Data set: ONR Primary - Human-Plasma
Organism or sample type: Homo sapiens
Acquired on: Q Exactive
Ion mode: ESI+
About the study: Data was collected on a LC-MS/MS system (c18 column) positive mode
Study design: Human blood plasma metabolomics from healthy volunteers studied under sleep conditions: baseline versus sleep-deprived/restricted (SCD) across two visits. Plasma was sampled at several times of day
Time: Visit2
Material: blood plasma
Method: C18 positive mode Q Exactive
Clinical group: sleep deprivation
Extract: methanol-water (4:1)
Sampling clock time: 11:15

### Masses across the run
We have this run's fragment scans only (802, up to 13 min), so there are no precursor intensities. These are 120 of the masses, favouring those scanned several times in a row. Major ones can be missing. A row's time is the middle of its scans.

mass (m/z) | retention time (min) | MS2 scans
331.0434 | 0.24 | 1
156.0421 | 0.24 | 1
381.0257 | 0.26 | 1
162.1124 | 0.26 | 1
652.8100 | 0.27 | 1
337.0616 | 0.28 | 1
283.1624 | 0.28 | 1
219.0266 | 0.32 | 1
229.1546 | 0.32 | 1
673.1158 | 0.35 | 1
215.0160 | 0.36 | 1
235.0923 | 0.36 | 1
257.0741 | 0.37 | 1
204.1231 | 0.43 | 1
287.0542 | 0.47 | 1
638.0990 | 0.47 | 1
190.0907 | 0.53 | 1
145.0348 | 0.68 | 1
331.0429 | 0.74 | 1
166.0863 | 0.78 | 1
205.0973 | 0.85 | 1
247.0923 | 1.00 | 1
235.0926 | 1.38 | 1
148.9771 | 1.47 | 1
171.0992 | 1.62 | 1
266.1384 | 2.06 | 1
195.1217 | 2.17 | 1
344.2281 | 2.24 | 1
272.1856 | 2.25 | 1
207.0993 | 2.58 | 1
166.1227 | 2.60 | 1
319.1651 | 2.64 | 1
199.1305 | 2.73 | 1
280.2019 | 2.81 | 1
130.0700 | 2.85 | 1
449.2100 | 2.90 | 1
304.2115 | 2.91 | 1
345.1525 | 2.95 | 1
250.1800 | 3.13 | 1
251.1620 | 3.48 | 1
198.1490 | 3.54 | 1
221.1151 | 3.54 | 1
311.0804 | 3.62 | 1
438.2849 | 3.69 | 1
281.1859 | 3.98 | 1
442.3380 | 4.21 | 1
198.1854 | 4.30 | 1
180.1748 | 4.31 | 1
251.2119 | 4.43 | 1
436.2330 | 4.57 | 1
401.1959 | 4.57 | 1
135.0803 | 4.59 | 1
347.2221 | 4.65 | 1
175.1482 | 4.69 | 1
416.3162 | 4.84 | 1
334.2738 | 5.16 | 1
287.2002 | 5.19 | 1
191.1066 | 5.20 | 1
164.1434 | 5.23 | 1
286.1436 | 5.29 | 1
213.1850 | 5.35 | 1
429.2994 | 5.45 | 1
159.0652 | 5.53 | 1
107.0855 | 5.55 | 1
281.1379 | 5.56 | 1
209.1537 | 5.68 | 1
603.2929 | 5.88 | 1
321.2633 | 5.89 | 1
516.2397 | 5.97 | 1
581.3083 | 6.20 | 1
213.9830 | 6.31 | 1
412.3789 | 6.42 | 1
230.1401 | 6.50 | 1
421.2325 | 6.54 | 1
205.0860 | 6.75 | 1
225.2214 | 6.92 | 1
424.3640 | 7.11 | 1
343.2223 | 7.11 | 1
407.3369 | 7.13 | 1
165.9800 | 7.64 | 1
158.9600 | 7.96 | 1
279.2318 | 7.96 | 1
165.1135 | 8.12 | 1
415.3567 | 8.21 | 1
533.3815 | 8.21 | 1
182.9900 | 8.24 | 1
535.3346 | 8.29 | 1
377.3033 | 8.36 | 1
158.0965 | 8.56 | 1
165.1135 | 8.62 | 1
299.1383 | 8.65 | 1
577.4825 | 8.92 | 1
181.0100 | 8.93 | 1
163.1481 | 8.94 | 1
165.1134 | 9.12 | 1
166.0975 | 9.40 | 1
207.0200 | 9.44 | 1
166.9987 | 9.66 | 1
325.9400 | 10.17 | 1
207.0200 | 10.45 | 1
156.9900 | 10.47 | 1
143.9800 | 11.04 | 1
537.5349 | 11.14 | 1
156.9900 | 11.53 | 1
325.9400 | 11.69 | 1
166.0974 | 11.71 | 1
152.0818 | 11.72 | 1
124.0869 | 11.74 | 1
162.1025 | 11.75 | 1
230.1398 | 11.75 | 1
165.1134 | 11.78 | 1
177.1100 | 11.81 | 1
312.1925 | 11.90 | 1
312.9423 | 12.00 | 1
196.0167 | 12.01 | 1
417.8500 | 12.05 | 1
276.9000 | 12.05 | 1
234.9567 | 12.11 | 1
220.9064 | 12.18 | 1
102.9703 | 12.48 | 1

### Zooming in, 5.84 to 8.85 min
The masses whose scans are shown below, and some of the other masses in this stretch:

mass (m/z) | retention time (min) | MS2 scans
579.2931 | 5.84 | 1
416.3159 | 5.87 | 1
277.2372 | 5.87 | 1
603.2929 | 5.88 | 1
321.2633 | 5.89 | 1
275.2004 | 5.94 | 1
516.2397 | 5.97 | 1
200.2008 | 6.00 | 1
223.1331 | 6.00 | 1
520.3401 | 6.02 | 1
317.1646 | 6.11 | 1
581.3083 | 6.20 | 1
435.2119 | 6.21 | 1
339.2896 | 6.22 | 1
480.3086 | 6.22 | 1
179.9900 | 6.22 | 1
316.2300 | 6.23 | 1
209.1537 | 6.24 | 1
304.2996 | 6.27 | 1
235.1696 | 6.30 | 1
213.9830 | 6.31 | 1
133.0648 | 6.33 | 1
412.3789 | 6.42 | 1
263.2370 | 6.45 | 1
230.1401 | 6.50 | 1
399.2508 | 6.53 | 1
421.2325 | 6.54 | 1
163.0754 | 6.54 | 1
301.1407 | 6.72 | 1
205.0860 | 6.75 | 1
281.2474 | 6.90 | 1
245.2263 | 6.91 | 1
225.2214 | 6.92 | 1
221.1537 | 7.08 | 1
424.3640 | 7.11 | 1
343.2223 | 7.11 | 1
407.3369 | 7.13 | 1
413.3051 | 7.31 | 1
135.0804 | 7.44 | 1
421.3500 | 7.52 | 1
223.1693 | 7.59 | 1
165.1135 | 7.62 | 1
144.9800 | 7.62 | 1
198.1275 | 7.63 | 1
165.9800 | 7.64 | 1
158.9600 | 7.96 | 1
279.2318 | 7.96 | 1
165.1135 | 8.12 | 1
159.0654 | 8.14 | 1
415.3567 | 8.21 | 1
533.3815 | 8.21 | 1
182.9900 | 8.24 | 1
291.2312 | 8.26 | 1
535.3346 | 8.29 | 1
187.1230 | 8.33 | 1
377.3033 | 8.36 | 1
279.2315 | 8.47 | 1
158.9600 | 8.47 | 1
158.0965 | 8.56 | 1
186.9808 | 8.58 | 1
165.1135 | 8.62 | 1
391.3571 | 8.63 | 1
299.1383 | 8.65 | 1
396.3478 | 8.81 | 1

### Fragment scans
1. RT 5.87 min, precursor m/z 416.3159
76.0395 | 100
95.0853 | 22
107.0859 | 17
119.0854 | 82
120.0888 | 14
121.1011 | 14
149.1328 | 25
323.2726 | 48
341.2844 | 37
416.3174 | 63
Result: Ion formula C26H42NO3+; adduct and structure open. Confidence 1.00. Likely class: Steroids and steroid derivatives.
Assigned peaks:
- m/z 416.3174 precursor
- m/z 341.2844 C24H37O+ (C2H5NO2 lost)
- m/z 323.2726 C24H35+ (C2H7NO3 lost)
- m/z 149.1328 C11H17+
- m/z 121.1011 C9H13+
- m/z 119.0854 C9H11+
- m/z 107.0859 C8H11+
- m/z 95.0853 C7H11+
- m/z 76.0395 C2H6NO2+

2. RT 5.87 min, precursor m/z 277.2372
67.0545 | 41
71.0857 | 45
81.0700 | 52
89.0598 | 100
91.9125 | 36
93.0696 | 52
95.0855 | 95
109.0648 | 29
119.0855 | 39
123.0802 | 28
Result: Ion C15H33O4+, likely [M+H]+ of C15H32O4; structure open. Confidence 0.87.
Assigned peaks:
- m/z 123.0802 C8H11O+
- m/z 119.0855 C9H11+
- m/z 109.0648 C7H9O+
- m/z 95.0855 C7H11+
- m/z 93.0696 C7H9+
- m/z 81.0700 C6H9+
- m/z 71.0857 C5H11+
- m/z 67.0545 C5H7+

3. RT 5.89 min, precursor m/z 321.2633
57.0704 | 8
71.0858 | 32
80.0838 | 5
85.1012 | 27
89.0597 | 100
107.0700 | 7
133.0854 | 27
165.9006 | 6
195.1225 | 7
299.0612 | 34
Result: Ion C17H37O5+, likely [M+H]+ of C17H36O5; structure open. Confidence 0.98. Likely class: Organooxygen compounds.
Assigned peaks:
- m/z 195.1225 C8H19O5+
- m/z 107.0700 C4H11O3+
- m/z 85.1012 C6H13+
- m/z 71.0858 C5H11+
- m/z 57.0704 C4H9+

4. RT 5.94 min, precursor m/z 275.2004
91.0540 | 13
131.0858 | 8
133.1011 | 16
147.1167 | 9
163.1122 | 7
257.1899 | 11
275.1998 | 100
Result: Ion formula C18H27O2+; adduct and structure open. Confidence 1.00.
Assigned peaks:
- m/z 275.1998 precursor
- m/z 257.1899 C18H25O+ (H2O lost)
- m/z 163.1122 C11H15O+
- m/z 147.1167 C11H15+
- m/z 133.1011 C10H13+
- m/z 131.0858 C10H11+
- m/z 91.0540 C7H7+

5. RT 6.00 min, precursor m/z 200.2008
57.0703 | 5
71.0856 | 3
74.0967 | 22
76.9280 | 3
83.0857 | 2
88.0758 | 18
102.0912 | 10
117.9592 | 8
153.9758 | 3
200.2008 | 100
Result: Ion C12H26NO+, likely [M+H]+ of C12H25NO; structure open. Confidence 0.98.
Assigned peaks:
- m/z 200.2008 precursor
- m/z 102.0912 C5H12NO+ (C7H14 lost)
- m/z 88.0758 C4H10NO+
- m/z 83.0857 C6H11+
- m/z 74.0967 C4H12N+
- m/z 71.0856 C5H11+
- m/z 57.0703 C4H9+
Chance of each structure for C12H25NO [M+H]+:
- Dodecanamide, CCCCCCCCCCCC(N)=O (0.27)
- 4-octylmorpholine, CCCCCCCCN1CCOCC1 (0.06)
- something else (0.67)

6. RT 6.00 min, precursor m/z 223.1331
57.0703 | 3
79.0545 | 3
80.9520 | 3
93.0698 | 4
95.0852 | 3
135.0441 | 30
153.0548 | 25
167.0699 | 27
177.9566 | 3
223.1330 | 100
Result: Ion formula C13H19O3+; adduct and structure open. Confidence 0.99.
Assigned peaks:
- m/z 223.1330 precursor
- m/z 167.0699 C9H11O3+ (C4H8 lost)
- m/z 153.0548 C8H9O3+ (C5H10 lost)
- m/z 135.0441 C8H7O2+ (C5H12O lost)
- m/z 95.0852 C7H11+
- m/z 93.0698 C7H9+
- m/z 79.0545 C6H7+
- m/z 57.0703 C4H9+

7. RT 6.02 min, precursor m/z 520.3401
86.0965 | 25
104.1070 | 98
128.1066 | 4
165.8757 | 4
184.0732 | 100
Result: LPC 18:2, C26H50NO7P, [M+H]+; lysophosphatidylcholine by its class-specific fragments. The chain is known only by its carbons and double bonds.
Assigned peaks:
- m/z 184.0732 C5H15NO4P+
- m/z 128.1066 C7H14NO+
- m/z 104.1070 C5H14NO+
- m/z 86.0965 C5H12N+

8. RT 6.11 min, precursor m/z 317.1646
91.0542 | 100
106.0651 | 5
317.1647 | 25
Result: Ion C21H21N2O+, likely [M+H]+ of C21H20N2O; structure open. Confidence 0.97.
Assigned peaks:
- m/z 317.1647 precursor
- m/z 106.0651 C7H8N+
- m/z 91.0542 C7H7+
Chance of each structure for C21H20N2O [M+H]+:
- N,N-dibenzyl-N'-phenylurea, O=C(Nc1ccccc1)N(Cc1ccccc1)Cc1ccccc1 (0.48)
- O=C(NCc1ccccc1)N(Cc1ccccc1)c1ccccc1 (0.03)
- something else (0.49)

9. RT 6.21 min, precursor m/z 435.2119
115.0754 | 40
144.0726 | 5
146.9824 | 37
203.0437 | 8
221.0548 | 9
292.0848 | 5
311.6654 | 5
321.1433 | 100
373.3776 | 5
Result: Ion C18H37NaO8P+, likely [M+Na]+ of C18H37O8P; structure open. Confidence 0.98. Likely class: Organic phosphoric acids and derivatives.
Assigned peaks:
- m/z 321.1433 C12H27NaO6P+
- m/z 221.0548 C6H15NaO5P+
- m/z 203.0437 C6H13NaO4P+
- m/z 146.9824 C2H5NaO4P+
- m/z 115.0754 C6H11O2+
Chance of each structure for C18H37O8P [M+Na]+:
- bis(2-butoxyethyl) 2-(4-oxobutoxy)ethyl phosphate, CCCCOCCOP(=O)(OCCOCCCC)OCCOCCCC=O (0.11)
- CCCCOCCOP(=O)(OCCOCCCC)OCCOC(=O)CCC (in silico) (0.08)
- CCCCOCCOP(=O)(OCCOCCCC)OCCOC(=O)C(C)C (in silico) (0.03)
- something else (0.78)

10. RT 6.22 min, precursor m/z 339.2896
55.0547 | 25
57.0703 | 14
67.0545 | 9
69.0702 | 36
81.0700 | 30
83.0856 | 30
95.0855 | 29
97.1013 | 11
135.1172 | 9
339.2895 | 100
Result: Ion formula C21H39O3+; adduct and structure open. Confidence 1.00. Likely class: Glycerolipids.
Assigned peaks:
- m/z 339.2895 precursor
- m/z 135.1172 C10H15+
- m/z 97.1013 C7H13+
- m/z 95.0855 C7H11+
- m/z 83.0856 C6H11+
- m/z 81.0700 C6H9+
- m/z 69.0702 C5H9+
- m/z 67.0545 C5H7+
- m/z 57.0703 C4H9+
- m/z 55.0547 C4H7+

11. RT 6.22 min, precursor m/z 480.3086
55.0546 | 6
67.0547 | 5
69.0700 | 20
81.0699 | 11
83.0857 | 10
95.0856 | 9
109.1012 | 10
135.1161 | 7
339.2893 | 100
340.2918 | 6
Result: [M+H]+ of LPE 18:1, C23H46NO7P (rule-based lipid annotation).
Assigned peaks:
- m/z 339.2893 C21H39O3+
- m/z 135.1161 C10H15+
- m/z 109.1012 C8H13+
- m/z 95.0856 C7H11+
- m/z 83.0857 C6H11+
- m/z 81.0699 C6H9+
- m/z 69.0700 C5H9+
- m/z 67.0547 C5H7+
- m/z 55.0546 C4H7+

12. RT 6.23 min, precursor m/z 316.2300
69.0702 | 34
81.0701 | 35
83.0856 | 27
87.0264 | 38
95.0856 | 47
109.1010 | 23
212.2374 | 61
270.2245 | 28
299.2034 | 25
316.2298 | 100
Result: Ion C17H34NO2S+, likely [M+H]+ of C17H33NO2S; structure open. Confidence 0.97. Likely class: Carboxylic acids and derivatives.
Assigned peaks:
- m/z 316.2298 precursor
- m/z 299.2034 C17H31O2S+ (NH3 lost)
- m/z 270.2245 C16H32NS+ (CH2O2 lost)
- m/z 212.2374 C14H30N+
- m/z 109.1010 C8H13+
- m/z 95.0856 C7H11+
- m/z 87.0264 C4H7S+
- m/z 83.0856 C6H11+
- m/z 81.0701 C6H9+
- m/z 69.0702 C5H9+
Chance of each structure for C17H33NO2S [M+H]+:
- 2-tridecyl-1,3-thiazolidine-4-carboxylic acid, CCCCCCCCCCCCCC1NC(C(=O)O)CS1 (0.42)
- something else (0.58)

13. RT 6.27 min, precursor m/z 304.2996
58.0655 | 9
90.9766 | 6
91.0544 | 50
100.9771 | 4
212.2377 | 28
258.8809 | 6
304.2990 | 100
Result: [M]+ of C21H38N: Benzododecinium, CCCCCCCCCCCC[N+](C)(C)Cc1ccccc1, or an isomer much like it. Confidence 0.95. Likely class: Benzene and substituted derivatives.
Assigned peaks:
- m/z 304.2990 precursor
- m/z 212.2377 C14H30N+ (C7H8 lost)
- m/z 91.0544 C7H7+
- m/z 58.0655 C3H8N+

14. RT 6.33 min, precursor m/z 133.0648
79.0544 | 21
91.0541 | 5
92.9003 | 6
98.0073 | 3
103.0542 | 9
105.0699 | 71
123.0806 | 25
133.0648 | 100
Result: Ion formula C9H9O+; adduct and structure open. Confidence 1.00. Likely class: Benzene and substituted derivatives.
Assigned peaks:
- m/z 133.0648 precursor
- m/z 105.0699 C8H9+ (CO lost)
- m/z 103.0542 C8H7+ (CH2O lost)
- m/z 91.0541 C7H7+ (C2H2O lost)
- m/z 79.0544 C6H7+ (C3H2O lost)

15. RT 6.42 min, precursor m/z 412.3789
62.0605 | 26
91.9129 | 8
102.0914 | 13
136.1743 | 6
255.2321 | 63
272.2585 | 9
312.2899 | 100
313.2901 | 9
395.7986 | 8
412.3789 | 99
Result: Ion C25H50NO3+, likely [M+H]+ of C25H49NO3; structure open. Confidence 0.86. Likely class: Fatty Acyls.
Assigned peaks:
- m/z 412.3789 precursor
- m/z 313.2901 C23H37+
- m/z 312.2899 C19H38NO2+
- m/z 272.2585 C16H34NO2+
- m/z 255.2321 C16H31O2+
- m/z 102.0914 C5H12NO+
- m/z 62.0605 C2H8NO+
Chance of each structure for C25H49NO3 [M+H]+:
- CCCCCCCCCCCCCC(=O)OCCN1C(C)(C)CC(O)CC1(C)C (in silico) (0.18)
- something else (0.82)

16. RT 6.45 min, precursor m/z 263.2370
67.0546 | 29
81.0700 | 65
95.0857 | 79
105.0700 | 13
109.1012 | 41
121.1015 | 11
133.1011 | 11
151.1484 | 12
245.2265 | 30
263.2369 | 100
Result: Ion formula C18H31O+; adduct and structure open. Confidence 1.00. Likely class: Fatty Acyls.
Assigned peaks:
- m/z 263.2369 precursor
- m/z 245.2265 C18H29+ (H2O lost)
- m/z 151.1484 C11H19+
- m/z 133.1011 C10H13+
- m/z 121.1015 C9H13+
- m/z 109.1012 C8H13+
- m/z 105.0700 C8H9+
- m/z 95.0857 C7H11+
- m/z 81.0700 C6H9+
- m/z 67.0546 C5H7+

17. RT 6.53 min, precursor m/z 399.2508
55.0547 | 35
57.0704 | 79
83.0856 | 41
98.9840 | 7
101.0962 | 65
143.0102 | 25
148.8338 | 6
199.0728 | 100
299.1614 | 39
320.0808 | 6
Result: C18H39O7P, seen as [M+H]+; assigned to Tri(butoxyethyl)phosphate, CCCCOCCOP(=O)(OCCOCCCC)OCCOCCCC. Confidence 0.97. Likely class: Organic phosphoric acids and derivatives.
Assigned peaks:
- m/z 299.1614 C12H28O6P+
- m/z 199.0728 C6H16O5P+
- m/z 143.0102 C2H8O5P+
- m/z 101.0962 C6H13O+
- m/z 98.9840 H4O4P+
- m/z 83.0856 C6H11+
- m/z 57.0704 C4H9+
- m/z 55.0547 C4H7+
Chance of each structure for C18H39O7P [M+H]+:
- Tri(butoxyethyl)phosphate, CCCCOCCOP(=O)(OCCOCCCC)OCCOCCCC (0.97)
- something else (0.03)

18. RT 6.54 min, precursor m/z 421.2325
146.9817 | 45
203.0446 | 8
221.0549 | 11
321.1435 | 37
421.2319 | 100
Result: Appears at about the same time as scan 17, and together they fit one molecule, C18H39O7P, as [M+H]+ there and [M+Na]+ here. So this ion is probably C18H39NaO7P+.
Assigned peaks:
- m/z 421.2319 precursor
- m/z 321.1435 C12H27NaO6P+
- m/z 221.0549 C6H15NaO5P+
- m/z 203.0446 C6H13NaO4P+
- m/z 146.9817 C2H5NaO4P+
Chance of each structure for C18H39O7P [M+Na]+:
- Tri(butoxyethyl)phosphate, CCCCOCCOP(=O)(OCCOCCCC)OCCOCCCC (0.17)
- something else (0.83)

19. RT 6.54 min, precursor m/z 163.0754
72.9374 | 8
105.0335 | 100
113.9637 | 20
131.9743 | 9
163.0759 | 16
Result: Ion formula C10H11O2+; adduct and structure open. Confidence 0.92.
Assigned peaks:
- m/z 163.0759 precursor
- m/z 105.0335 C7H5O+ (C3H6O lost)

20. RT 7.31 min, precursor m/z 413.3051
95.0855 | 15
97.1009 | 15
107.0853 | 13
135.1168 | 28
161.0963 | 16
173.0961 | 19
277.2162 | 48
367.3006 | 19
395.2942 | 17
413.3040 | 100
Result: Ion formula C27H41O3+; adduct and structure open. Confidence 1.00. Likely class: Steroids and steroid derivatives.
Assigned peaks:
- m/z 413.3040 precursor
- m/z 395.2942 C27H39O2+ (H2O lost)
- m/z 367.3006 C26H39O+ (CH2O2 lost)
- m/z 277.2162 C18H29O2+
- m/z 173.0961 C12H13O+
- m/z 161.0963 C11H13O+
- m/z 135.1168 C10H15+
- m/z 107.0853 C8H11+
- m/z 97.1009 C7H13+
- m/z 95.0855 C7H11+

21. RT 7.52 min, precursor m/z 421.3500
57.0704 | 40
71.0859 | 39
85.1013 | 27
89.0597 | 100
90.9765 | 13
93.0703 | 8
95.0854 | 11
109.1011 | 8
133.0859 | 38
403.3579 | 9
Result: [M+H]+ of C23H48O6; a weak lead is 2-[2-[2-[2-(2-tridecoxyethoxy)ethoxy]ethoxy]ethoxy]ethanol, CCCCCCCCCCCCCOCCOCCOCCOCCOCCO or something close to it. Confidence 0.64. Likely class: Organooxygen compounds.
Assigned peaks:
- m/z 109.1011 C8H13+
- m/z 95.0854 C7H11+
- m/z 93.0703 C7H9+
- m/z 85.1013 C6H13+
- m/z 71.0859 C5H11+
- m/z 57.0704 C4H9+

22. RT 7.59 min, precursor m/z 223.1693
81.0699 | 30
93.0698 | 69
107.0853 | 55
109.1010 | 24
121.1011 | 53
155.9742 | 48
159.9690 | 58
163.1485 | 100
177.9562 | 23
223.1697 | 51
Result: Ion formula C14H23O2+; adduct and structure open. Confidence 1.00.
Assigned peaks:
- m/z 223.1697 precursor
- m/z 163.1485 C12H19+ (C2H4O2 lost)
- m/z 121.1011 C9H13+
- m/z 109.1010 C8H13+
- m/z 107.0853 C8H11+
- m/z 93.0698 C7H9+
- m/z 81.0699 C6H9+

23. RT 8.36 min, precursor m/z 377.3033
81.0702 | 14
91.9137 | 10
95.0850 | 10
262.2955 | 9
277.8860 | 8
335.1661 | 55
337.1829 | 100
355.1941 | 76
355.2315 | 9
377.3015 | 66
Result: By mass alone: 95.0850 C7H11+, 81.0702 C6H9+. Formula: undetermined. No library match.

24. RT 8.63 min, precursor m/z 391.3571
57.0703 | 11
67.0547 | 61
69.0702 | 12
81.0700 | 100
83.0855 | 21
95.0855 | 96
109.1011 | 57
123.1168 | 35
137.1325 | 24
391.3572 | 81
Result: Ion formula C26H47O2+; adduct and structure open. Confidence 0.98. Likely class: Fatty Acyls.
Assigned peaks:
- m/z 391.3572 precursor
- m/z 137.1325 C10H17+
- m/z 123.1168 C9H15+
- m/z 109.1011 C8H13+
- m/z 95.0855 C7H11+
- m/z 83.0855 C6H11+
- m/z 81.0700 C6H9+
- m/z 69.0702 C5H9+
- m/z 67.0547 C5H7+
- m/z 57.0703 C4H9+

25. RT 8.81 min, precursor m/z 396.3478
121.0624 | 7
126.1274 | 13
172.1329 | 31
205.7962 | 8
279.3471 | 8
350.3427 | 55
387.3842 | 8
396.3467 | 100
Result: Ion C24H46NO3+, likely [M+H]+ of C24H45NO3; structure open. Confidence 0.91. Likely class: Carboxylic acids and derivatives.
Assigned peaks:
- m/z 396.3467 precursor
- m/z 350.3427 C23H44NO+ (CH2O2 lost)
- m/z 172.1329 C9H18NO2+
- m/z 126.1274 C8H16N+

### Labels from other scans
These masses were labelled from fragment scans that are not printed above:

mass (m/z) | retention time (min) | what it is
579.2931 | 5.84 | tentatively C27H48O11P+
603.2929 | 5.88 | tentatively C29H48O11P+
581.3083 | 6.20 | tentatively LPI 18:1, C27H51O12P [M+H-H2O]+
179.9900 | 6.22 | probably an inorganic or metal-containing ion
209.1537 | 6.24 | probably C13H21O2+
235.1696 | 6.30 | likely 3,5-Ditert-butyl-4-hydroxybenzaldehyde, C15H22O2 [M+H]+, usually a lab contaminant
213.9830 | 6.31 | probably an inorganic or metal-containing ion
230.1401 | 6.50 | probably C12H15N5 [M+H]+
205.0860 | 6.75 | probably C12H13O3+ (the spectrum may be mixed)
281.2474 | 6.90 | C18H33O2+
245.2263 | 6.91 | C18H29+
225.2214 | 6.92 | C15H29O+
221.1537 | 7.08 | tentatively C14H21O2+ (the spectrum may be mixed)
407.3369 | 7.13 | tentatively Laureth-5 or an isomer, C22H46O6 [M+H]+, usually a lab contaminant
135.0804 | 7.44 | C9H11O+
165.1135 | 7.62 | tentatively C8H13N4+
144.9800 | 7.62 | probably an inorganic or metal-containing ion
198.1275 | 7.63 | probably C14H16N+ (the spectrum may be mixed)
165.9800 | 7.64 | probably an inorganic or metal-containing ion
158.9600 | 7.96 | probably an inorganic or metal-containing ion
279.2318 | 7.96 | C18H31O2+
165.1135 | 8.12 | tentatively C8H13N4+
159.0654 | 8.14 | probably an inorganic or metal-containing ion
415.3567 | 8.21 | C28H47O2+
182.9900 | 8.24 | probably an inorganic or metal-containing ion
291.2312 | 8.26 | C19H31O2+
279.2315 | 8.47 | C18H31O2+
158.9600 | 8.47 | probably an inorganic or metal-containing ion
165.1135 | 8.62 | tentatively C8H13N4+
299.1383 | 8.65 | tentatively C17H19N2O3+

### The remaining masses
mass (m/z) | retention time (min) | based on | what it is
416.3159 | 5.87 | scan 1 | C26H42NO3+
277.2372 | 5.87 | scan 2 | probably C15H32O4 [M+H]+
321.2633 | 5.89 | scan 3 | probably C17H36O5 [M+H]+
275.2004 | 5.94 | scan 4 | C18H27O2+
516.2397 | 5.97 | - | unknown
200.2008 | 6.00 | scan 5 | probably C12H25NO [M+H]+
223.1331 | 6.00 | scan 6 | C13H19O3+
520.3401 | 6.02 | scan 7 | LPC 18:2, C26H50NO7P [M+H]+
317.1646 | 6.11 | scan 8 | probably C21H20N2O [M+H]+
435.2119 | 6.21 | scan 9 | probably C18H37O8P [M+Na]+
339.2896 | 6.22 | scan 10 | C21H39O3+
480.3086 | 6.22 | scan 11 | LPE 18:1, C23H46NO7P [M+H]+
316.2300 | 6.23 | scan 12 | probably C17H33NO2S [M+H]+
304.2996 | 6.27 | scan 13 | Benzododecinium or an isomer, C21H38N [M]+, usually a lab contaminant
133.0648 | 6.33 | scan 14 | C9H9O+
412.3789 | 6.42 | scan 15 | probably C25H49NO3 [M+H]+
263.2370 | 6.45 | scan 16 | C18H31O+
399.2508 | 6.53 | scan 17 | Tri(butoxyethyl)phosphate, C18H39O7P [M+H]+, usually a lab contaminant
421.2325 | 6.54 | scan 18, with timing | probably [M+Na]+ of the molecule that gives 399.2508 (Tri(butoxyethyl)phosphate), usually a lab contaminant
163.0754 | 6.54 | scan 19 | C10H11O2+
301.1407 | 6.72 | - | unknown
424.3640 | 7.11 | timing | probably [M+NH4]+ of the molecule that gives 407.3369 (tentatively Laureth-5 or an isomer), usually a lab contaminant
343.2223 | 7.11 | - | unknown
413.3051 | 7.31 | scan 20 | C27H41O3+
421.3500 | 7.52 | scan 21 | tentatively 2-[2-[2-[2-(2-tridecoxyethoxy)ethoxy]ethoxy]ethoxy]ethanol or an isomer, C23H48O6 [M+H]+, usually a lab contaminant
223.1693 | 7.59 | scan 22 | C14H23O2+
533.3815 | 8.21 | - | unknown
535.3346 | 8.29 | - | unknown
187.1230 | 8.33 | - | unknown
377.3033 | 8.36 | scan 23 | unknown
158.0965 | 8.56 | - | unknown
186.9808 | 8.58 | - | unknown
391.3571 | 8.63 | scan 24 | C26H47O2+
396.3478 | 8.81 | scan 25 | probably C24H45NO3 [M+H]+

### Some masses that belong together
- At 6.53 min, 2 masses probably come from one molecule, Tri(butoxyethyl)phosphate (C18H39O7P), usually a lab contaminant: 399.2508 [M+H]+ and 421.2325 [M+Na]+.
- At 7.13 min, 2 masses probably come from one molecule, tentatively Laureth-5 or an isomer (C22H46O6), usually a lab contaminant: 407.3369 [M+H]+ and 424.3640 [M+NH4]+.